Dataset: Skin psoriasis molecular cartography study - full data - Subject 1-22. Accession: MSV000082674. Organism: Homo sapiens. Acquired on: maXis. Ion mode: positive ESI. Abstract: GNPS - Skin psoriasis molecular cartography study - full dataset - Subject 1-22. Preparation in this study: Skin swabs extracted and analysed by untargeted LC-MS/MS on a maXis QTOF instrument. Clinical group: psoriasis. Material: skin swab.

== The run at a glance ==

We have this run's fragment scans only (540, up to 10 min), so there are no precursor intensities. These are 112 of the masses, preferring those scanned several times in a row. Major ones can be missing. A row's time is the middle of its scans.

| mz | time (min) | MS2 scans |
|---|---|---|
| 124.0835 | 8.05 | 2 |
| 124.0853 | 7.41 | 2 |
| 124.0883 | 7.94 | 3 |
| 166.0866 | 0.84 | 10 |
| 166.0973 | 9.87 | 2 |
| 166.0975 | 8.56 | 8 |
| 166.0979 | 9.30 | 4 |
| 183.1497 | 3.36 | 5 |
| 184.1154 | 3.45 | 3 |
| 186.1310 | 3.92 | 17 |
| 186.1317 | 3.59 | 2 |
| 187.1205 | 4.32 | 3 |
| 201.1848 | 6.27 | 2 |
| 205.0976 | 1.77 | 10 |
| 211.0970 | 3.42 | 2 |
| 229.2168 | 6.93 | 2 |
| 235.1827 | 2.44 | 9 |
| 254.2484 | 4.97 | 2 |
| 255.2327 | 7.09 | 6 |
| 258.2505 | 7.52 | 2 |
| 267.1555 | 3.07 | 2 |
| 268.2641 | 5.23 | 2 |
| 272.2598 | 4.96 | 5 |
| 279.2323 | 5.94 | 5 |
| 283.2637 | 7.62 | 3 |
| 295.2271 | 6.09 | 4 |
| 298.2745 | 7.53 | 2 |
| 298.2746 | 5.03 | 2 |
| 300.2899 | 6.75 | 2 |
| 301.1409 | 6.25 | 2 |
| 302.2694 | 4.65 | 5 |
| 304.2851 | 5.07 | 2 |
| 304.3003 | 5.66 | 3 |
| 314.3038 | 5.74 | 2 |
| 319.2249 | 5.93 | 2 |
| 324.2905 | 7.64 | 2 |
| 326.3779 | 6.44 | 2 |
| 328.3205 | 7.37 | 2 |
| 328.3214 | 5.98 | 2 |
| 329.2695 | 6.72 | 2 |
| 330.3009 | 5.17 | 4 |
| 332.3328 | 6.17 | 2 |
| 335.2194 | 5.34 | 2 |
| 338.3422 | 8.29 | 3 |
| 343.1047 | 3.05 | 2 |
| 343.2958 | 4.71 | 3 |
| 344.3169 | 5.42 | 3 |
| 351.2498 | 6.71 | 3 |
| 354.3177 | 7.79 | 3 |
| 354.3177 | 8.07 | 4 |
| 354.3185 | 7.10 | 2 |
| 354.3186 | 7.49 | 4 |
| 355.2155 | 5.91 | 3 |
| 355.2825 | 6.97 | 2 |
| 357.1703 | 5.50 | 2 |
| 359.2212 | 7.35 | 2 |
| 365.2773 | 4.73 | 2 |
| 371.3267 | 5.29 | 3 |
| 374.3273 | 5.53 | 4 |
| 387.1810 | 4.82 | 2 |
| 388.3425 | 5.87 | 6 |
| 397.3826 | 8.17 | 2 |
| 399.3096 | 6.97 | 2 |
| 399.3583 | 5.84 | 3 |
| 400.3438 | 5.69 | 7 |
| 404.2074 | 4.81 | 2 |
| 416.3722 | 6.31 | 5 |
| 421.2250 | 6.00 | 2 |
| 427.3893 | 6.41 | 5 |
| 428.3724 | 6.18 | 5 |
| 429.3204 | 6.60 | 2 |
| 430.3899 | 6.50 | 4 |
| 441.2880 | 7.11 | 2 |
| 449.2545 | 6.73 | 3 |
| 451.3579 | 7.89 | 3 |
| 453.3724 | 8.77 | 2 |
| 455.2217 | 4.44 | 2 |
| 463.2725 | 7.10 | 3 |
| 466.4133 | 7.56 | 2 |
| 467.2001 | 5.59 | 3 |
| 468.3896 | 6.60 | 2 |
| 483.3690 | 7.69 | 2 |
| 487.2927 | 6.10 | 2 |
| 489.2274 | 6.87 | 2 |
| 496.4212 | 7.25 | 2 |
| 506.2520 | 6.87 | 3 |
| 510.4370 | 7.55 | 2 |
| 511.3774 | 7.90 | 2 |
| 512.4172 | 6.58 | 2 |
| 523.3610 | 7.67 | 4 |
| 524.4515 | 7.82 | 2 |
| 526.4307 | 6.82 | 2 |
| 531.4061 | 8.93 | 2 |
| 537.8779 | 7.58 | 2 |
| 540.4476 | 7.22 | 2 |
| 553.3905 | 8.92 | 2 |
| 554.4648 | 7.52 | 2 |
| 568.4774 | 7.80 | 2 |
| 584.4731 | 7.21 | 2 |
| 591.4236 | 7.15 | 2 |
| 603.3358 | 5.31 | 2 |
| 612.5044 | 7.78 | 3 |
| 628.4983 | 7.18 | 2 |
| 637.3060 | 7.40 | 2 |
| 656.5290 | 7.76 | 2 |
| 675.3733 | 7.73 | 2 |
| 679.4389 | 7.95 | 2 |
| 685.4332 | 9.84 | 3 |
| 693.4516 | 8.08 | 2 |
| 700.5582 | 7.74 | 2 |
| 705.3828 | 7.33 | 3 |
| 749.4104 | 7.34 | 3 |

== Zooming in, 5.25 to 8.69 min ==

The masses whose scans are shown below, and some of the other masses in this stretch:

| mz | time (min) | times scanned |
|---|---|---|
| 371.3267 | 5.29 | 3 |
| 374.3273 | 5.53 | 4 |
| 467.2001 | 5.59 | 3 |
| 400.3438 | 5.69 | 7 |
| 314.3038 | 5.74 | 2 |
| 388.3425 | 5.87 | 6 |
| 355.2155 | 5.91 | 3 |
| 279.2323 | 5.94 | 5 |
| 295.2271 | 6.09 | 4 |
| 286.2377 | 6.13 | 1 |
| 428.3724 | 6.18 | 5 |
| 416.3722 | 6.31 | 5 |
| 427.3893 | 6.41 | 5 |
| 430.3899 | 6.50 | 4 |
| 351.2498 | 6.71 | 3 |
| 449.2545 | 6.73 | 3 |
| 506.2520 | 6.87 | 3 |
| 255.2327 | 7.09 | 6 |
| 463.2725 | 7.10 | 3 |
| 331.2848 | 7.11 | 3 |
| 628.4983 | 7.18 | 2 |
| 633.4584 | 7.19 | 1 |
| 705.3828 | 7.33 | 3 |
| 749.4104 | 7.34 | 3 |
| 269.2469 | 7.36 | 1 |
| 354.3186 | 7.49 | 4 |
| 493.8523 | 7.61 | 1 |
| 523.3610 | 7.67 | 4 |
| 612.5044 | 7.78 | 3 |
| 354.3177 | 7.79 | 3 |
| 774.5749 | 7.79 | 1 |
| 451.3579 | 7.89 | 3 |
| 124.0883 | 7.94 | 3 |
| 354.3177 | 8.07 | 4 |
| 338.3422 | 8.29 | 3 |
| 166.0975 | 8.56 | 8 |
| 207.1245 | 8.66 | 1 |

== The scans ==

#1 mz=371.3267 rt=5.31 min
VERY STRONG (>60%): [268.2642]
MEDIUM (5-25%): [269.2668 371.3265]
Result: Composition C21H43N2O3+; not identified further.
Assigned peaks: 371.3265: C21H43N2O3+ (precursor) | 268.2642: C17H34NO+ loss of C4H9NO2

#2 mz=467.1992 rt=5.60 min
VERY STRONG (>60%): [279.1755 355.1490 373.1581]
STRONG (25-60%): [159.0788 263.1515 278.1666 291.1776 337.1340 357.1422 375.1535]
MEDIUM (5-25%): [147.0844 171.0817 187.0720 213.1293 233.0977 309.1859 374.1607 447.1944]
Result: Formula C25H32ClFO5, ion [M+H]+. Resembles Clobetasol propionate (CCC(=O)OC1(C(=O)CCl)C(C)CC2C3CCC4=CC(=O)C=CC4(C)C3(F)C(O)CC21C) but not peak for peak; possibly an isomer. Ambiguous: CCC(=O)OC1(C(=O)CCl)C(C)CC2C3CC=C4CC(=O)C=CC4(C)C3(F)C(O)CC21C fits too. (Lipids and lipid-like molecules > Steroids and steroid derivatives).
Assigned peaks: 447.1944: C25H32ClO5+ loss of HF | 357.1422: C22H23ClFO+ | 355.1490: C19H25ClFO3+ loss of C6H8O2 | 213.1293: C12H18FO2+ | 171.0817: C9H12FO2+

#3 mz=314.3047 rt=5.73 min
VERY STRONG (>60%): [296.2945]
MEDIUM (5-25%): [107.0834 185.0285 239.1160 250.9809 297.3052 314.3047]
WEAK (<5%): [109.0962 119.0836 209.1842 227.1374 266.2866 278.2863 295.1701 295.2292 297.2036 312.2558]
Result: Ion C19H40NO2+, likely [M+H]+ of C19H39NO2; structure open.
Possible structures for C19H39NO2 [M+H]+ (probability): 2-(methylamino)octadec-4-ene-1,3-diol, CCCCCCCCCCCCCC=CC(O)C(CO)NC, p=0.16 | none of these, p=0.84
Assigned peaks: 314.3047: C19H40NO2+ (precursor) | 296.2945: C19H38NO+ loss of H2O

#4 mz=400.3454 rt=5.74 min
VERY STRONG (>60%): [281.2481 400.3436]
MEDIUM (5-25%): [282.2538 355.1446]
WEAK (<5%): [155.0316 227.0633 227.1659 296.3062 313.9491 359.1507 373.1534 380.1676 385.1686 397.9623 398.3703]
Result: Ion C23H46NO4+, likely [M]+ of C23H46NO4; structure open.
Possible structures for C23H46NO4 [M]+ (probability): 2-[(3S)-3-acetyloxyhexadecanoyl]oxyethyl-trimethylazanium, CCCCCCCCCCCCCC(CC(=O)OCC[N+](C)(C)C)OC(C)=O, p=0.49 | CCCCCCC=CCCCCCCCC(=O)OCC[N+](C)(CCO)CCO, p=0.04 | none of these, p=0.47
Assigned peaks: 400.3436: C23H46NO4+ (precursor) | 281.2481: C18H33O2+ loss of C5H13NO2

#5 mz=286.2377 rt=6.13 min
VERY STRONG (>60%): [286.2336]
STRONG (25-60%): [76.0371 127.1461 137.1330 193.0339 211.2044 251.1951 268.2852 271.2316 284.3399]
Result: Composition C16H32NO3+; not identified further.

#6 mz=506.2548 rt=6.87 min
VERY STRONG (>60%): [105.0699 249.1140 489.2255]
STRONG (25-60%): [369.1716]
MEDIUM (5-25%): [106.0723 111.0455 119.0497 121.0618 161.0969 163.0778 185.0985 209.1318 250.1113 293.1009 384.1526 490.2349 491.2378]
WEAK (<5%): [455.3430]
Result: Composition C30H36NO6+; not identified further.
Assigned peaks: 490.2349: C30H34O6+• | 489.2255: C30H33O6+ loss of NH3 | 293.1009: C15H17O6+ | 249.1140: C17H15NO+• | 209.1318: C16H17+ | 161.0969: C11H13O+ | 119.0497: C8H7O+ | 105.0699: C8H9+

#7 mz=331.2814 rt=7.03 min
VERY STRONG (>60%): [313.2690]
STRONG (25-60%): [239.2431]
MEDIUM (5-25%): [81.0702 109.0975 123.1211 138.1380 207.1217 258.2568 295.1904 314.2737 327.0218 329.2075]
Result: Composition C19H39O4+; not identified further. A better scan would help confirm this. Much of the strong signal is not assigned to this ion.

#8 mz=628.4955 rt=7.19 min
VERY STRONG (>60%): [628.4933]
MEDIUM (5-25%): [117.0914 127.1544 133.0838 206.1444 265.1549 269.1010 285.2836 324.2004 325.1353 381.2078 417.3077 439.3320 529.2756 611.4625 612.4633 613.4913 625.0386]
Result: Composition C32H70NO10+; not identified further. A better scan would help confirm this.

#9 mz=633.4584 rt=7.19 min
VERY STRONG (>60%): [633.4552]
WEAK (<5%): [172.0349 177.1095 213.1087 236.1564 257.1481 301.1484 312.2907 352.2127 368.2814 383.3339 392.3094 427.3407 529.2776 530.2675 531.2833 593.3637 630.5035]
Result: Best ion formula, uncertain: C32H66NaO10+. This ion alone may not settle the call.

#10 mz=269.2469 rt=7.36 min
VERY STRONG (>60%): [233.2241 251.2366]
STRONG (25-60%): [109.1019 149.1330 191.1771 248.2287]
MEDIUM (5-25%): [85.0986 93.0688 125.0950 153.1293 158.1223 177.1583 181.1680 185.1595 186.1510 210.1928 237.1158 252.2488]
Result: Ion C17H33O2+, likely [M+H]+ of C17H32O2; structure open.

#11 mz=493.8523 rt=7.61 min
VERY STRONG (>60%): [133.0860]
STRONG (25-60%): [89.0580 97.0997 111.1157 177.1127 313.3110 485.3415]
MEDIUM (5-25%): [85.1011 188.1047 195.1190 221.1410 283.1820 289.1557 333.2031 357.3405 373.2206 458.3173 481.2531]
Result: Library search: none. Formula: undetermined. Small ions: 111.1157 C8H15+, 85.1011 C6H13+.

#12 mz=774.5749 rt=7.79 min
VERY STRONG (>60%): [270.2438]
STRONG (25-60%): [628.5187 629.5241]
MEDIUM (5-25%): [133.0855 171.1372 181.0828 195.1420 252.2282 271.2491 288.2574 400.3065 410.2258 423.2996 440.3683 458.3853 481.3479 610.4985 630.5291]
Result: Ion C42H80NO11+, likely [M+H]+ of C42H79NO11; structure open. Likely class: Fatty Acyls.
Possible structures for C42H79NO11 [M+H]+ (probability): Rhizoleucinoside, CCCCCCCC(CC(=O)NC(CO)CC(C)C)OC(=O)CC(CCCCCCC)OC(=O)CC(CCCCCCC)OC1OC(C)C(O)C(O)C1O, p=0.38 | none of these, p=0.62
Assigned peaks: 628.5187: C36H70NO7+ loss of C6H10O4 | 458.3853: C26H52NO5+ | 400.3065: C22H42NO5+ | 270.2438: C16H32NO2+ | 171.1372: C10H19O2+

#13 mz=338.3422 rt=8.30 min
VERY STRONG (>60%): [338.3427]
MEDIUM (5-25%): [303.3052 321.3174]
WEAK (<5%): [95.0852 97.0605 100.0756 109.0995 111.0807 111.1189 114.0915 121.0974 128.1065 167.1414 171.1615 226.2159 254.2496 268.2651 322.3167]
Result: Composition C22H44NO+; not identified further.
Assigned peaks: 338.3427: C22H44NO+ (precursor) | 321.3174: C22H41O+ loss of NH3 | 303.3052: C22H39+ loss of H2O + NH3 | 268.2651: C17H34NO+ loss of C5H10 | 226.2159: C14H28NO+ loss of C8H16 | 128.1065: C7H14NO+ | 114.0915: C6H12NO+ | 111.0807: C7H11O+ | 100.0756: C5H10NO+ | 95.0852: C7H11+

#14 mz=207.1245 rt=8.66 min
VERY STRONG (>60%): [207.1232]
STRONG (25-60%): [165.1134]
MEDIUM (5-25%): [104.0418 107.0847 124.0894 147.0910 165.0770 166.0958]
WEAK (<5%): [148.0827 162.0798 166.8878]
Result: Composition C10H15N4O+; not identified further.
Assigned peaks: 207.1232: C10H15N4O+ (precursor) | 165.1134: C8H13N4+ loss of C2H2O | 165.0770: C7H9N4O+ loss of C3H6 | 162.0798: C9H10N2O+• | 147.0910: C9H11N2+ loss of CH4N2O | 107.0847: C8H11+ loss of C2H4N4O

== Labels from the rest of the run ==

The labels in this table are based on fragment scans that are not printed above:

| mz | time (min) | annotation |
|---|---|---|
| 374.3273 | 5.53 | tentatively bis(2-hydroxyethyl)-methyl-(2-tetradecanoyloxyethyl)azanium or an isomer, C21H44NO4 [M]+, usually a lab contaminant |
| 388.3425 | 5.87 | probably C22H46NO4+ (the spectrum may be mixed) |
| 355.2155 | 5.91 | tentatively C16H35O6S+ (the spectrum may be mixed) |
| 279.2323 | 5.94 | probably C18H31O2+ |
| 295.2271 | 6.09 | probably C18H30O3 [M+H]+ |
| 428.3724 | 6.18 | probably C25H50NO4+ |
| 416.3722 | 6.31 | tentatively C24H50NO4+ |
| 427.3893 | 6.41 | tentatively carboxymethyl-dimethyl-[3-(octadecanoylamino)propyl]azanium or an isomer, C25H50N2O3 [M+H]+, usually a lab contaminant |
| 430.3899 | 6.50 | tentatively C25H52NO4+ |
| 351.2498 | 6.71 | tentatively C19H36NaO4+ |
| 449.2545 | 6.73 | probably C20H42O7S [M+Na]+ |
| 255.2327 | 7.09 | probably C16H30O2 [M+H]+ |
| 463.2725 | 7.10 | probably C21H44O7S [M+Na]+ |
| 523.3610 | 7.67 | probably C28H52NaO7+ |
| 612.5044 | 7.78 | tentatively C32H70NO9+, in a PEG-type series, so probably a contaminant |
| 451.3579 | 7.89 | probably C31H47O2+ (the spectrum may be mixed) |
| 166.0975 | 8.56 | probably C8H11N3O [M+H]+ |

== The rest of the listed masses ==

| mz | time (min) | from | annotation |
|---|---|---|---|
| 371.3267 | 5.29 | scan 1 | C21H43N2O3+ |
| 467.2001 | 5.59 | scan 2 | tentatively Clobetasol propionate or an isomer, C25H32ClFO5 [M+H]+ |
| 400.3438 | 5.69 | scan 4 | probably C23H46NO4 [M]+ |
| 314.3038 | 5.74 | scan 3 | probably C19H39NO2 [M+H]+ |
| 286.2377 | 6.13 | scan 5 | probably C16H32NO3+ |
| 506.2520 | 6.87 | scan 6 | C30H36NO6+ |
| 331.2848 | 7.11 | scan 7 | probably C19H39O4+ (the spectrum may be mixed) |
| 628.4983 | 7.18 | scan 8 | probably C32H70NO10+, in a PEG-type series, so probably a contaminant |
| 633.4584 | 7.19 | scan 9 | tentatively C32H66NaO10+ |
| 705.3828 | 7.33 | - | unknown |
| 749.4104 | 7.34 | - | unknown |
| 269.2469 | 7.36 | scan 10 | probably C17H32O2 [M+H]+ |
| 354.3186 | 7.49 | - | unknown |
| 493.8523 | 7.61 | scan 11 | unknown |
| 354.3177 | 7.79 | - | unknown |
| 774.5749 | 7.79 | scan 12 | probably C42H79NO11 [M+H]+ |
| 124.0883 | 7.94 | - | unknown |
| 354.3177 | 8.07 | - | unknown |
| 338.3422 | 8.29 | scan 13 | C22H44NO+ |
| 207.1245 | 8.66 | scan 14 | C10H15N4O+ |